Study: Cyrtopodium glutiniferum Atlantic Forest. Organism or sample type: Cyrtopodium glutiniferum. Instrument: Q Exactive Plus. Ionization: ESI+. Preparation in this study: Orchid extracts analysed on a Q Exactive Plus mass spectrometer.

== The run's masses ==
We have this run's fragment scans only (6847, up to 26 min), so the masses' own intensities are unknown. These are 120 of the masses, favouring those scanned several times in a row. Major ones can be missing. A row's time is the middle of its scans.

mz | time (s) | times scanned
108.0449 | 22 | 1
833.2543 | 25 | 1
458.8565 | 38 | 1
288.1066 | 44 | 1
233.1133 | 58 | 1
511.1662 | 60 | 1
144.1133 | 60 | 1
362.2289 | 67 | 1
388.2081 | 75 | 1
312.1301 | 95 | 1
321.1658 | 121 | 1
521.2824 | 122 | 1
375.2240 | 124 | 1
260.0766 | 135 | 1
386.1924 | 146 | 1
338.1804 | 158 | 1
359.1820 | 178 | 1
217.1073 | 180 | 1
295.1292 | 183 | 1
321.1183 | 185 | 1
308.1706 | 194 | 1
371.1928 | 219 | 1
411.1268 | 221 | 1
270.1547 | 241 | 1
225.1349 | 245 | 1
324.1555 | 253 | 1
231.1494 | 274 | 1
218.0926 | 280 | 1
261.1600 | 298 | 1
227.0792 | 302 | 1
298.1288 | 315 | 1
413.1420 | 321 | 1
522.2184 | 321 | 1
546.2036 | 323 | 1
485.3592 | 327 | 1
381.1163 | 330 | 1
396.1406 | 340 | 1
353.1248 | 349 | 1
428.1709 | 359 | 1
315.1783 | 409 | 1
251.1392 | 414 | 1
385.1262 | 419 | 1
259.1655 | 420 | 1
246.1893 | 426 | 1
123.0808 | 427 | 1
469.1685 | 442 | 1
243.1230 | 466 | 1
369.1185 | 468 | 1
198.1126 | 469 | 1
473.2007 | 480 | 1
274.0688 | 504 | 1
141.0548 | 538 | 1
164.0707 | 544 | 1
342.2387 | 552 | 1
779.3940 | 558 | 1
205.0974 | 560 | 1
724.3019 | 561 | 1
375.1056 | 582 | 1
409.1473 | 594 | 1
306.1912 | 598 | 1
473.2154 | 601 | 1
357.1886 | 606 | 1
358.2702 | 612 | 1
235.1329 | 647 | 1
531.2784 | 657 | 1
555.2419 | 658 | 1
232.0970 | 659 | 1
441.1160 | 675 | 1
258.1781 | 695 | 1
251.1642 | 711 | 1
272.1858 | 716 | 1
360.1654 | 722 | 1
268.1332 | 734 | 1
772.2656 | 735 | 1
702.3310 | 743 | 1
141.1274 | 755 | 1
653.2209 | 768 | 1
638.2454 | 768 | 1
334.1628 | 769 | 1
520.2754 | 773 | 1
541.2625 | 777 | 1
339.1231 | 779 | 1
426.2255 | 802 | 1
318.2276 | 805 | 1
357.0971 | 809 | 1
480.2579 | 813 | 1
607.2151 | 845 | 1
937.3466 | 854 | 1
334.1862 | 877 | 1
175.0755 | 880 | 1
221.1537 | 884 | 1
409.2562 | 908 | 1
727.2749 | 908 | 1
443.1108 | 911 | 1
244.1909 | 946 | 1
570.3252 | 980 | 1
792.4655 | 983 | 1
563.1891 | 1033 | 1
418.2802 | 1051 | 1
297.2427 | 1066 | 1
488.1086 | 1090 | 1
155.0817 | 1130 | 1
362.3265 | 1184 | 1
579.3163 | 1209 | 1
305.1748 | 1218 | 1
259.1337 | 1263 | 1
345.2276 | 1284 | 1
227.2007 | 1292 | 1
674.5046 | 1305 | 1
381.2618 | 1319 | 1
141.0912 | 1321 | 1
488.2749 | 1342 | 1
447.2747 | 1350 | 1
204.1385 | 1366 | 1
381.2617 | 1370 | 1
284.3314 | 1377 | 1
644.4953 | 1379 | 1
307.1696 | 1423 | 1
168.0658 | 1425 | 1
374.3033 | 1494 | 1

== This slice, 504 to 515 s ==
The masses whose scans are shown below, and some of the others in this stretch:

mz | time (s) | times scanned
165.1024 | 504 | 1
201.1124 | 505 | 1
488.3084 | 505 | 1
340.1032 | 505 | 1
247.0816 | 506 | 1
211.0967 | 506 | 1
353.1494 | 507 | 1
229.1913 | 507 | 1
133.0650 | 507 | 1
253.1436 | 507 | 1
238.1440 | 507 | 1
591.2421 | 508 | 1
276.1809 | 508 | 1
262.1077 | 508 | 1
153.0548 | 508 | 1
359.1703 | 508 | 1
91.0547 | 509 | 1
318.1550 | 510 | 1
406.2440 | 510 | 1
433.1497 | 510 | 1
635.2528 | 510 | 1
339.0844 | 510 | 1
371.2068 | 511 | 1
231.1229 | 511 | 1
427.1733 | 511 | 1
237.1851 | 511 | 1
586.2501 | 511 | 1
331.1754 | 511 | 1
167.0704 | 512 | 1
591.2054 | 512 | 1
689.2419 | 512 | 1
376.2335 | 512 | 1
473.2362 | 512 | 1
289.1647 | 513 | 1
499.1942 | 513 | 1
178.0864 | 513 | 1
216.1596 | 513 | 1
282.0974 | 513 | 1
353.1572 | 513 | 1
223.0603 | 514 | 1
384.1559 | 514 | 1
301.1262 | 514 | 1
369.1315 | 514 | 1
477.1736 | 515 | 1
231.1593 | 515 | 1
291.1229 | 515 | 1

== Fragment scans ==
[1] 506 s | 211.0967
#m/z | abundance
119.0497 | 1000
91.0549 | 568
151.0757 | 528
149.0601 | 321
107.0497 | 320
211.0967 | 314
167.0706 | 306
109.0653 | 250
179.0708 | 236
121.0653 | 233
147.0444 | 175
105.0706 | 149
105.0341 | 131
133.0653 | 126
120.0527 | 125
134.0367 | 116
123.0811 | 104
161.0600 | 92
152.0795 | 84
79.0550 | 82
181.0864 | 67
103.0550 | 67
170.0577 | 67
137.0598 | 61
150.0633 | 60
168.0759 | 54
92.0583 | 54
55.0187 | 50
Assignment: Ion formula C11H15O4+; adduct and structure open. Estimated probability 1.00.
Annotated peaks: 55.0187: C3H3O+ | 79.0550: C6H7+ | 91.0549: C7H7+ | 103.0550: C8H7+ | 105.0341: C7H5O+ | 105.0706: C8H9+ | 107.0497: C7H7O+ | 109.0653: C7H9O+ | 119.0497: C8H7O+ (C3H8O3 lost) | 121.0653: C8H9O+ (C3H6O3 lost) | 123.0811: C8H11O+ (C3H4O3 lost) | 133.0653: C9H9O+ (C2H6O3 lost) | 134.0367: C8H6O2+• | 137.0598: C8H9O2+ (C3H6O2 lost) | 147.0444: C9H7O2+ | 149.0601: C9H9O2+ (C2H6O2 lost) | 151.0757: C9H11O2+ (C2H4O2 lost) | 161.0600: C10H9O2+ | 167.0706: C9H11O3+ (C2H4O lost) | 179.0708: C10H11O3+ (CH4O lost) | 181.0864: C10H13O3+ (CH2O lost) | 211.0967: C11H15O4+ (precursor)

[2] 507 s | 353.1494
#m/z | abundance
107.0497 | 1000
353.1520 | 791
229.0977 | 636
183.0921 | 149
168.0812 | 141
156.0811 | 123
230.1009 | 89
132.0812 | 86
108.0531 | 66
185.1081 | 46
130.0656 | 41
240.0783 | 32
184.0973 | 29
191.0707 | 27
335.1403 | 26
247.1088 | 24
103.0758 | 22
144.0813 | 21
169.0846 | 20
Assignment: Candidate ion formulas, none certain: C20H21N2O4+, score 0.87; C12H25N4O6S+, score 0.11. Top candidate: [M+H]+ of C20H20N2O4. Under C20H21N2O4+: assigned ions: 229.0977 C13H13N2O2+, 185.1081 C12H13N2+, 183.0921 C12H11N2+, 168.0812 C12H10N+, 156.0811 C11H10N+, 132.0812 C9H10N+, 130.0656 C9H8N+, 107.0497 C7H7O+. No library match.

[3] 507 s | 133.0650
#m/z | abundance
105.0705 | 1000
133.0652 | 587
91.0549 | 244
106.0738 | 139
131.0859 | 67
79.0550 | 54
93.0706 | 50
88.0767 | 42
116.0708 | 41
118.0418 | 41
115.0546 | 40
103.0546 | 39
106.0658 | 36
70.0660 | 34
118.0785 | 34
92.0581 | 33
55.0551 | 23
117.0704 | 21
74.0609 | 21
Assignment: Ion formula C9H9O+; adduct and structure open. Estimated probability 1.00.
Annotated peaks: 79.0550: C6H7+ (C3H2O lost) | 91.0549: C7H7+ (C2H2O lost) | 105.0705: C8H9+ (CO lost) | 115.0546: C9H7+ (H2O lost) | 133.0652: C9H9O+ (precursor)

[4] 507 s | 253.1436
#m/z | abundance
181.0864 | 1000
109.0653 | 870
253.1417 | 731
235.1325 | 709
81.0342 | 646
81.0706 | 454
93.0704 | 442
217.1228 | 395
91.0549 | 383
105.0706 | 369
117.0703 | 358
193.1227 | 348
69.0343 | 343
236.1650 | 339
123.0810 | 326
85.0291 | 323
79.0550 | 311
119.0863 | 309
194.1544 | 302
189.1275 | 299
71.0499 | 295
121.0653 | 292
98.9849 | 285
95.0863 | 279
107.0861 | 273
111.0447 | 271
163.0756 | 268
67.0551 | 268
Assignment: Precursor loses 2 H2O to 217.1228, C2H4O2 to 193.1227, CH2O2 + H2O to 189.1275, C6H10O4 to 107.0861. Low-mass fragments fit 123.0810 C8H11O+, 121.0653 C8H9O+, 119.0863 C9H11+, 117.0703 C9H9+, 111.0447 C6H7O2+, 109.0653 C7H9O+, 107.0861 C8H11+, 105.0706 C8H9+, 95.0863 C7H11+, 93.0704 C7H9+, 91.0549 C7H7+, 85.0291 C4H5O2+, 81.0706 C6H9+, 81.0342 C5H5O+, 79.0550 C6H7+. No formula scored well. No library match.

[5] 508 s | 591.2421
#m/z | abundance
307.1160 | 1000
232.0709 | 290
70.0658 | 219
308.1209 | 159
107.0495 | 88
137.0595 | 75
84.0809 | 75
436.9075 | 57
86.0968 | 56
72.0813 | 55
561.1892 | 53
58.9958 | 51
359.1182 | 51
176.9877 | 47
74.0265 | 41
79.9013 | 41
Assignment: Low-mass fragments fit 107.0495 C7H7O+, 86.0968 C5H12N+, 84.0809 C5H10N+, 72.0813 C4H10N+, 70.0658 C4H8N+. No formula scored well. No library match.

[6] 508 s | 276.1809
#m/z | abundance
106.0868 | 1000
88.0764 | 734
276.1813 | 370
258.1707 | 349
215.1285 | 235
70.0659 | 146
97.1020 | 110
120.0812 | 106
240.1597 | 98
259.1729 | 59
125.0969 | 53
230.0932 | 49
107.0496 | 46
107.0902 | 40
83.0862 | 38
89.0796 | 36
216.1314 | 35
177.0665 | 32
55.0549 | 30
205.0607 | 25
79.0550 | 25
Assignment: C13H26NO5+; most likely C13H25NO5 as [M+H]+. No structure assigned. Estimated probability 0.97.
Structure candidates for C13H25NO5 [M+H]+, most likely first: O=C(O)CCCCCCCC(=O)OCCNCCO (in silico): 0.19 | O=C(O)CCCCCCCC(=O)N(CCO)CCO (in silico): 0.05 | none of these: 0.76
Annotated peaks: 70.0659: C4H8N+ | 88.0764: C4H10NO+ | 97.1020: C7H13+ | 106.0868: C4H12NO2+ | 107.0496: C7H7O+ | 120.0812: C8H10N+ | 125.0969: C8H13O+ | 215.1285: C11H19O4+ (C2H7NO lost) | 240.1597: C13H22NO3+ (2 H2O lost) | 258.1707: C13H24NO4+ (H2O lost) | 276.1813: C13H26NO5+ (precursor)

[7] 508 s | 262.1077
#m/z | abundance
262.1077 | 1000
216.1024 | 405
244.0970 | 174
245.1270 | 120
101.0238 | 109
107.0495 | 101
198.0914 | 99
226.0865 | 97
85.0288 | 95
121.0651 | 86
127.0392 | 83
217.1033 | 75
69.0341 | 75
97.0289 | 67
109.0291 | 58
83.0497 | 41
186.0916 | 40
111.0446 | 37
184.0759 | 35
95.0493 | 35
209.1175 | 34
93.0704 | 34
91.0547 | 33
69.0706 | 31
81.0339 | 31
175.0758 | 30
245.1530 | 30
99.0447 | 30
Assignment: C14H16NO4+; most likely C14H15NO4 as [M+H]+. No structure assigned. Estimated probability 0.89.
Annotated peaks: 69.0341: C4H5O+ | 69.0706: C5H9+ | 81.0339: C5H5O+ | 83.0497: C5H7O+ | 85.0288: C4H5O2+ | 91.0547: C7H7+ | 93.0704: C7H9+ | 95.0493: C6H7O+ | 97.0289: C5H5O2+ | 99.0447: C5H7O2+ | 101.0238: C4H5O3+ | 107.0495: C7H7O+ | 109.0291: C6H5O2+ | 111.0446: C6H7O2+ | 121.0651: C8H9O+ | 127.0392: C6H7O3+ | 175.0758: C11H11O2+ (C3H5NO2 lost) | 184.0759: C12H10NO+ (C2H6O3 lost) | 186.0916: C12H12NO+ (C2H4O3 lost) | 198.0914: C13H12NO+ (CH2O2 + H2O lost) | 216.1024: C13H14NO2+ (CH2O2 lost) | 226.0865: C14H12NO2+ (2 H2O lost) | 244.0970: C14H14NO3+ (H2O lost) | 262.1077: C14H16NO4+ (precursor)

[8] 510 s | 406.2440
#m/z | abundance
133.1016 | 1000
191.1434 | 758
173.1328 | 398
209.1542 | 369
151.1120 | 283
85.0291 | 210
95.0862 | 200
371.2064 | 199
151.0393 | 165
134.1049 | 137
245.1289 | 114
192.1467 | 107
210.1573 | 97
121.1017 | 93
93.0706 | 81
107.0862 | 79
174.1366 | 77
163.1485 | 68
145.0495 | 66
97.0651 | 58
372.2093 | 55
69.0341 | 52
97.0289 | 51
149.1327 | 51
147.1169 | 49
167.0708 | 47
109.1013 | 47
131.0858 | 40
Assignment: C19H36NO8+; most likely C19H32O8 as [M+NH4]+. No structure assigned. Estimated probability 0.97. Class: Prenol lipids.
Structure candidates for C19H32O8 [M+NH4]+, most likely first: CC(=O)CCC1=C(C)C(OC2OC(CO)C(O)C(O)C2O)C(O)CC1(C)C: 0.06 | Icariside B8, CC(=O)CCC1=C(C)C(O)C(OC2OC(CO)C(O)C(O)C2O)CC1(C)C: 0.06 | CC(=O)CCC1C(C)=CC(OC2OC(CO)C(O)C(O)C2O)C(O)C1(C)C: 0.03 | none of these: 0.85
Annotated peaks: 69.0341: C4H5O+ | 85.0291: C4H5O2+ | 93.0706: C7H9+ | 95.0862: C7H11+ | 97.0289: C5H5O2+ | 97.0651: C6H9O+ | 107.0862: C8H11+ | 109.1013: C8H13+ | 121.1017: C9H13+ | 131.0858: C10H11+ | 133.1016: C10H13+ | 145.0495: C6H9O4+ | 147.1169: C11H15+ | 149.1327: C11H17+ | 151.0393: C8H7O3+ | 151.1120: C10H15O+ | 163.1485: C12H19+ | 167.0708: C9H11O3+ | 173.1328: C13H17+ | 191.1434: C13H19O+ | 209.1542: C13H21O2+

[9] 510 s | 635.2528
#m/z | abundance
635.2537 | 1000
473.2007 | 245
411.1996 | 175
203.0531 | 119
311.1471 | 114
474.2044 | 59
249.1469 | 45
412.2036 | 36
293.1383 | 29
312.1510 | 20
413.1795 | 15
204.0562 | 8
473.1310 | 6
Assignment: C26H44NaO16+; most likely C26H44O16 as [M+Na]+. No structure assigned. Estimated probability 0.94.
Structure candidates for C26H44O16 [M+Na]+, most likely first: CC(CC=CCC(C)C(CC(=O)O)OC1OC(CO)C(O)C(O)C1O)C(CC(=O)O)OC1OC(CO)C(O)C(O)C1O: 0.19 | none of these: 0.81
Annotated peaks: 203.0531: C6H12NaO6+ | 249.1469: C13H22NaO3+ | 311.1471: C14H24NaO6+ | 411.1996: C19H32NaO8+ | 413.1795: C18H30NaO9+ | 473.2007: C20H34NaO11+ | 635.2537: C26H44NaO16+ (precursor)

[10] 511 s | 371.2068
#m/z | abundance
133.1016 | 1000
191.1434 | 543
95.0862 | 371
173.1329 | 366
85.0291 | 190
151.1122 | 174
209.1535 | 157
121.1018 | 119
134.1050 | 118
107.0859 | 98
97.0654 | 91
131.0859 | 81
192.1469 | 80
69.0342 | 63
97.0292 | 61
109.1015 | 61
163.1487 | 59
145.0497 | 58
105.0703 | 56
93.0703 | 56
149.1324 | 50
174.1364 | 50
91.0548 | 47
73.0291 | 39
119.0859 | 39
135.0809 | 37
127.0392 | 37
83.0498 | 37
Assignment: Elutes with scan 8, and the two masses fit one molecule, C19H32O8, as [M+NH4]+ there and [M+H-H2O]+ here. That would make the ion C19H31O7+.
Annotated peaks: 69.0342: C4H5O+ | 85.0291: C4H5O2+ | 91.0548: C7H7+ | 93.0703: C7H9+ | 95.0862: C7H11+ | 97.0292: C5H5O2+ | 97.0654: C6H9O+ | 105.0703: C8H9+ | 107.0859: C8H11+ | 109.1015: C8H13+ | 121.1018: C9H13+ | 131.0859: C10H11+ | 133.1016: C10H13+ | 145.0497: C6H9O4+ | 149.1324: C11H17+ | 151.1122: C10H15O+ | 163.1487: C12H19+ | 173.1329: C13H17+ | 191.1434: C13H19O+ | 209.1535: C13H21O2+

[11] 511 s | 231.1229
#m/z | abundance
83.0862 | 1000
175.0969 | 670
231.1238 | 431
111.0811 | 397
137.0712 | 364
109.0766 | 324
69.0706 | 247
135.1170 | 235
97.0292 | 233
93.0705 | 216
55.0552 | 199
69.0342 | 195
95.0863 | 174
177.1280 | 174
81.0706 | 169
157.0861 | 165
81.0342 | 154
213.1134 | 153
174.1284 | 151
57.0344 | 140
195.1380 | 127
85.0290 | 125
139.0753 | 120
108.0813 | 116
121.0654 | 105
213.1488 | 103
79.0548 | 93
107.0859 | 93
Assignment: Tentatively the lipid MG 8:1;O2 (C11H20O6, [M+H-H2O]+). Estimated probability 0.50.
Annotated peaks: 55.0552: C4H7+ | 57.0344: C3H5O+ | 69.0342: C4H5O+ | 69.0706: C5H9+ | 79.0548: C6H7+ | 81.0342: C5H5O+ | 81.0706: C6H9+ | 83.0862: C6H11+ | 85.0290: C4H5O2+ | 93.0705: C7H9+ | 95.0863: C7H11+ | 97.0292: C5H5O2+ | 107.0859: C8H11+ | 111.0811: C7H11O+ | 121.0654: C8H9O+ | 135.1170: C10H15+ (CH4O5 lost) | 157.0861: C8H13O3+ (C3H6O2 lost) | 175.0969: C8H15O4+ (C3H4O lost) | 213.1134: C11H17O4+ (H2O lost) | 231.1238: C11H19O5+ (precursor)

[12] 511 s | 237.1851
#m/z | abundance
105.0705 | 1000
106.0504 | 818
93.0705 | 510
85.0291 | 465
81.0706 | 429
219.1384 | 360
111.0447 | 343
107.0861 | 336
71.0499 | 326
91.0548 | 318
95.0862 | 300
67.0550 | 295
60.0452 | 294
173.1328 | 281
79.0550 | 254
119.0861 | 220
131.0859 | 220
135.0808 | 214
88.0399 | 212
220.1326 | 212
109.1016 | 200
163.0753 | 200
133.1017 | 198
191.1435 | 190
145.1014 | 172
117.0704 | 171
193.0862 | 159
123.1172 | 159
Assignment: C15H25O2+; most likely C15H24O2 as [M+H]+. No structure assigned. Estimated probability 0.96.
Annotated peaks: 67.0550: C5H7+ | 71.0499: C4H7O+ | 79.0550: C6H7+ | 81.0706: C6H9+ | 85.0291: C4H5O2+ | 91.0548: C7H7+ | 93.0705: C7H9+ | 95.0862: C7H11+ | 105.0705: C8H9+ | 107.0861: C8H11+ | 109.1016: C8H13+ | 111.0447: C6H7O2+ | 117.0704: C9H9+ | 119.0861: C9H11+ | 123.1172: C9H15+ | 133.1017: C10H13+ | 135.0808: C9H11O+ | 173.1328: C13H17+ | 191.1435: C13H19O+ (C2H6O lost)

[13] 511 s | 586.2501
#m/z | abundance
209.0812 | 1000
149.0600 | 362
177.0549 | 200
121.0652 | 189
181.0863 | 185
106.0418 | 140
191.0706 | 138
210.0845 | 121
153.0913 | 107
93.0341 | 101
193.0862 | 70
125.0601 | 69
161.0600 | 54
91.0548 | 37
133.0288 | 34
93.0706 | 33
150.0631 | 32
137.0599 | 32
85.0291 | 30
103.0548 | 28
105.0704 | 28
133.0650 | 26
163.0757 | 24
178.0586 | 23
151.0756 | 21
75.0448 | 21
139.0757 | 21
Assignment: Tentatively Citrusin B, COc1cc(C(O)C(CO)Oc2c(OC)cc(C=CCO)cc2OC)ccc1OC1OC(CO)C(O)C(O)C1O or a related isomer (C27H36O13, [M+NH4]+). Estimated probability 0.52.
Structure candidates for C27H36O13 [M+NH4]+, most likely first: Citrusin B, COc1cc(C(O)C(CO)Oc2c(OC)cc(C=CCO)cc2OC)ccc1OC1OC(CO)C(O)C(O)C1O: 0.30 | Guaiacylglycerol beta-sinapyl ether 7-O-glucoside, COc1cc(C(OC2OC(CO)C(O)C(O)C2O)C(CO)Oc2c(OC)cc(C=CCO)cc2OC)ccc1O: 0.11 | COc1cc(C(O)C(CO)Oc2c(OC)cc(C=CCOC3OC(CO)C(O)C(O)C3O)cc2OC)ccc1O: 0.03 | none of these: 0.56
Annotated peaks: 93.0341: C6H5O+ | 106.0418: C7H6O+• | 121.0652: C8H9O+ | 125.0601: C7H9O2+ | 149.0600: C9H9O2+ | 153.0913: C9H13O2+ | 161.0600: C10H9O2+ | 177.0549: C10H9O3+ | 181.0863: C10H13O3+ | 191.0706: C11H11O3+ | 193.0862: C11H13O3+ | 209.0812: C11H13O4+

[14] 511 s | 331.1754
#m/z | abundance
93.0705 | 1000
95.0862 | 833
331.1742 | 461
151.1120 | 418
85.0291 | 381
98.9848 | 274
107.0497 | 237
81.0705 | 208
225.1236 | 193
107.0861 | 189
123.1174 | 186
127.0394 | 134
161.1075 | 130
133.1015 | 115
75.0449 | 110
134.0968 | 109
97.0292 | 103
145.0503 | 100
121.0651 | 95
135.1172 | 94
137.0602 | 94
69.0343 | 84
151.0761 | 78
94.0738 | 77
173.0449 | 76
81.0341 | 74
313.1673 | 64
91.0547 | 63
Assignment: Ion formula C16H27O7+; adduct and structure open. Estimated probability 0.99.
Annotated peaks: 69.0343: C4H5O+ | 75.0449: C3H7O2+ | 81.0341: C5H5O+ | 81.0705: C6H9+ | 85.0291: C4H5O2+ | 91.0547: C7H7+ | 93.0705: C7H9+ | 95.0862: C7H11+ | 97.0292: C5H5O2+ | 107.0497: C7H7O+ | 107.0861: C8H11+ | 121.0651: C8H9O+ | 123.1174: C9H15+ | 127.0394: C6H7O3+ | 133.1015: C10H13+ | 135.1172: C10H15+ | 137.0602: C8H9O2+ | 145.0503: C6H9O4+ | 151.0761: C9H11O2+ | 151.1120: C10H15O+ | 173.0449: C7H9O5+ | 331.1742: C16H27O7+ (precursor)

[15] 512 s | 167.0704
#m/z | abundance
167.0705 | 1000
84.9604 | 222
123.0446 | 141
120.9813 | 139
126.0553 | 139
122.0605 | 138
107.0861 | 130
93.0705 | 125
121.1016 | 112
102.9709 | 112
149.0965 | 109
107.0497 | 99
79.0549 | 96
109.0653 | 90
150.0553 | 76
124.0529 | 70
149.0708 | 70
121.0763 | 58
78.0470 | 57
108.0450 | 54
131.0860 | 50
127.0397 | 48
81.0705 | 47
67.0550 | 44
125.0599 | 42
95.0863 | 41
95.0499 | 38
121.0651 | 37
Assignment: Ion formula C9H11O3+; adduct and structure open.

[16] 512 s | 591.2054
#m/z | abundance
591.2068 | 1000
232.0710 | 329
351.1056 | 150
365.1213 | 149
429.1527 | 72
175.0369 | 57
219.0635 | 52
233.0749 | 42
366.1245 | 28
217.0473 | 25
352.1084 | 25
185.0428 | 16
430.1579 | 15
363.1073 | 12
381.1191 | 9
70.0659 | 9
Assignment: Appears at about the same time as scan 13, and the two masses fit one molecule, C27H36O13, as [M+NH4]+ there and [M+Na]+ here. Tentatively Citrusin B, COc1cc(C(O)C(CO)Oc2c(OC)cc(C=CCO)cc2OC)ccc1OC1OC(CO)C(O)C(O)C1O or a related isomer (C27H36O13, [M+Na]+). Estimated probability 0.59. Class: Lignan glycosides.
Annotated peaks: 175.0369: C8H8NaO3+ | 185.0428: C6H10NaO5+ | 217.0473: C10H10NaO4+ | 219.0635: C10H12NaO4+ | 232.0710: C11H13NaO4+• | 351.1056: C15H20NaO8+ | 365.1213: C16H22NaO8+ | 429.1527: C21H26NaO8+ | 591.2068: C27H36NaO13+ (precursor)

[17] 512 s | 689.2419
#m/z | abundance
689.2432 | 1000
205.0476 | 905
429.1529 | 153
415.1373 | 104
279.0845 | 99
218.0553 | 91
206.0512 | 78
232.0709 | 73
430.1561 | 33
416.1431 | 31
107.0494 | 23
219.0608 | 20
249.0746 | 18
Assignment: C32H42NaO15+; most likely C32H42O15 as [M+Na]+. No structure assigned. Estimated probability 0.81.
Structure candidates for C32H42O15 [M+Na]+, most likely first: COc1cc(C(O)C(CO)Oc2c(OC)cc(C(O)C(CO)Oc3c(OC)cc(C(O)C(O)CO)cc3OC)cc2OC)ccc1O (in silico): 0.13 | none of these: 0.87
Annotated peaks: 205.0476: C9H10NaO4+ | 218.0553: C10H11NaO4+• | 279.0845: C12H16NaO6+ | 415.1373: C20H24NaO8+ | 429.1529: C21H26NaO8+ | 689.2432: C32H42NaO15+ (precursor)

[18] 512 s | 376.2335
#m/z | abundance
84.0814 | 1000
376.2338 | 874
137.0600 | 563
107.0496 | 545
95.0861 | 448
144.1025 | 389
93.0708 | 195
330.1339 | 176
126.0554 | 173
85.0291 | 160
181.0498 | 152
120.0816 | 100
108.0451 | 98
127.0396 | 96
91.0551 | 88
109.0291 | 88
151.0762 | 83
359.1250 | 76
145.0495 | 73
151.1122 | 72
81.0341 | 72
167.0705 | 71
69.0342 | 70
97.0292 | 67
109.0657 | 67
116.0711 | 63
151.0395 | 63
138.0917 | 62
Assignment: Best ion formula, uncertain: C18H34NO7+. This spectrum alone may not be enough to confirm it. Estimated probability 0.58.
Annotated peaks: 69.0342: C4H5O+ | 81.0341: C5H5O+ | 85.0291: C4H5O2+ | 91.0551: C7H7+ | 93.0708: C7H9+ | 95.0861: C7H11+ | 97.0292: C5H5O2+ | 107.0496: C7H7O+ | 109.0291: C6H5O2+ | 109.0657: C7H9O+ | 127.0396: C6H7O3+ | 137.0600: C8H9O2+ | 145.0495: C6H9O4+ | 151.0395: C8H7O3+ | 151.0762: C9H11O2+ | 151.1122: C10H15O+ | 167.0705: C9H11O3+ | 181.0498: C9H9O4+ | 376.2338: C18H34NO7+ (precursor)

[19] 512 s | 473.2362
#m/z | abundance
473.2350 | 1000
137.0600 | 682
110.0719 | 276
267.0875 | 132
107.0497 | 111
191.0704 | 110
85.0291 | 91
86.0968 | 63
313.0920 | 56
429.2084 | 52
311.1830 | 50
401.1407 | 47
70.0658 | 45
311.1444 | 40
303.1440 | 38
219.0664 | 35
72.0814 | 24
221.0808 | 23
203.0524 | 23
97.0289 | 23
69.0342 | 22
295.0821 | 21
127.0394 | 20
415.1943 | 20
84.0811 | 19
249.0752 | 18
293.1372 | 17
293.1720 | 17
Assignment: Low-mass fragments fit 110.0719 C5H8N3+, 107.0497 C7H7O+, 86.0968 C5H12N+, 85.0291 C4H5O2+, 70.0658 C4H8N+. No formula scored well. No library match.

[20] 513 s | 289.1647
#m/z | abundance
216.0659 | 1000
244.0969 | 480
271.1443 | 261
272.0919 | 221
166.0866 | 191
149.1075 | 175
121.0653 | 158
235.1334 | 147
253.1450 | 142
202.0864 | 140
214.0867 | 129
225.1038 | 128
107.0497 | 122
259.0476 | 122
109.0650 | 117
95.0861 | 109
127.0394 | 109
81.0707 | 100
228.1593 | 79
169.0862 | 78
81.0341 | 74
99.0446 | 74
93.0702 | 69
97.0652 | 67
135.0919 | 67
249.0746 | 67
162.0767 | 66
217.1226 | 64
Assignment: Precursor loses 2 H2O to 253.1450, 3 H2O to 235.1334. Low-mass fragments fit 149.1075 C9H13N2+, 135.0919 C8H11N2+, 127.0394 C6H7O3+, 109.0650 C7H9O+, 99.0446 C5H7O2+, 97.0652 C6H9O+, 95.0861 C7H11+, 93.0702 C7H9+, 81.0707 C6H9+, 81.0341 C5H5O+. No formula scored well. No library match.

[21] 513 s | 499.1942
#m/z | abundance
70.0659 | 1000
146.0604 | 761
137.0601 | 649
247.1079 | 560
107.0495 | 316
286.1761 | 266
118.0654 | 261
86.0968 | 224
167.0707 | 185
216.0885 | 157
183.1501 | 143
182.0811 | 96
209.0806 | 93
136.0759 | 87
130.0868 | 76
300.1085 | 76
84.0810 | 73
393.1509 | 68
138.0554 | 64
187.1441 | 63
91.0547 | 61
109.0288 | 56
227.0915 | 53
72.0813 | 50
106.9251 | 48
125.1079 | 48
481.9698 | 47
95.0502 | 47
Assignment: Likely metal adduct ion. Estimated probability 0.55.

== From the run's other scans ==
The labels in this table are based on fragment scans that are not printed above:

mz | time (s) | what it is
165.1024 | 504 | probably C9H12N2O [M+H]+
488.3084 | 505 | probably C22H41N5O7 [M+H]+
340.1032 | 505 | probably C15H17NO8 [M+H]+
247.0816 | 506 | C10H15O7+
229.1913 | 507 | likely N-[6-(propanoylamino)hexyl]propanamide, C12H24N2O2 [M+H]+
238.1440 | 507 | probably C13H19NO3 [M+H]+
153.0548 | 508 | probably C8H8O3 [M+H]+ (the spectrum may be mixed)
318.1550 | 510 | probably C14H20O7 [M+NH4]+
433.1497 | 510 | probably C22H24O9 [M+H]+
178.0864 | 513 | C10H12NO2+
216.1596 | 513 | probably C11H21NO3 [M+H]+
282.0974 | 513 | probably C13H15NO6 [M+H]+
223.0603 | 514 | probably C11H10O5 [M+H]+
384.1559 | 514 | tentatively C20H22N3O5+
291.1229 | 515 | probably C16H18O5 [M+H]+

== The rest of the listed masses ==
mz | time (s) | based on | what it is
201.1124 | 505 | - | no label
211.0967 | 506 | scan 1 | C11H15O4+
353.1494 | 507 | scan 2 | no label
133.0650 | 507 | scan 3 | C9H9O+
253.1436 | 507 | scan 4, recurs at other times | no label (perhaps background, or a peak's tail)
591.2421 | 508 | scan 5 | no label
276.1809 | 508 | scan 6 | probably C13H25NO5 [M+H]+
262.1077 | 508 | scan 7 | probably C14H15NO4 [M+H]+
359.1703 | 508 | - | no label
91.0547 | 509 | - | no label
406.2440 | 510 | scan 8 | probably C19H32O8 [M+NH4]+
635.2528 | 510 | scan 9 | probably C26H44O16 [M+Na]+
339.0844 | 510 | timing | probably [M+K]+ of the molecule that gives 318.1550 (C14H20O7)
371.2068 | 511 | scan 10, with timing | probably [M+H-H2O]+ of the molecule that gives 406.2440 (C19H32O8)
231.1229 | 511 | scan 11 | tentatively MG 8:1;O2, C11H20O6 [M+H-H2O]+
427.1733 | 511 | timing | probably [M+K]+ of the molecule that gives 406.2440 (C19H32O8)
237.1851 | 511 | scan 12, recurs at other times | probably C15H24O2 [M+H]+ (perhaps background, or a peak's tail)
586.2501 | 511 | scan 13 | tentatively Citrusin B or an isomer, C27H36O13 [M+NH4]+
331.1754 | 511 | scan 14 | C16H27O7+
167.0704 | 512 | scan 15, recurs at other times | probably C9H11O3+ (perhaps background, or a peak's tail)
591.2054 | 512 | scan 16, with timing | probably [M+Na]+ of the molecule that gives 586.2501 (tentatively Citrusin B or an isomer)
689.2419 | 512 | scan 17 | probably C32H42O15 [M+Na]+
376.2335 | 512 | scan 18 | tentatively C18H34NO7+
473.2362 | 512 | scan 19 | no label
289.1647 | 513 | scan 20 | no label
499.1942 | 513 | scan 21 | probably a metal adduct ion
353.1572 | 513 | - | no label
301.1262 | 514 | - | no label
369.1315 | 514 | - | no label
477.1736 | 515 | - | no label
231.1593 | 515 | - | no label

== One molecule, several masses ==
- At 510 s, 2 masses probably come from one molecule, C14H20O7: 318.1550 [M+NH4]+ and 339.0844 [M+K]+.
- At 510 s, 3 masses probably come from one molecule, C19H32O8: 406.2440 [M+NH4]+, 427.1733 [M+K]+ and 371.2068 [M+H-H2O]+.
- At 511 s, 2 masses probably come from one molecule, tentatively Citrusin B or an isomer (C27H36O13): 586.2501 [M+NH4]+ and 591.2054 [M+Na]+.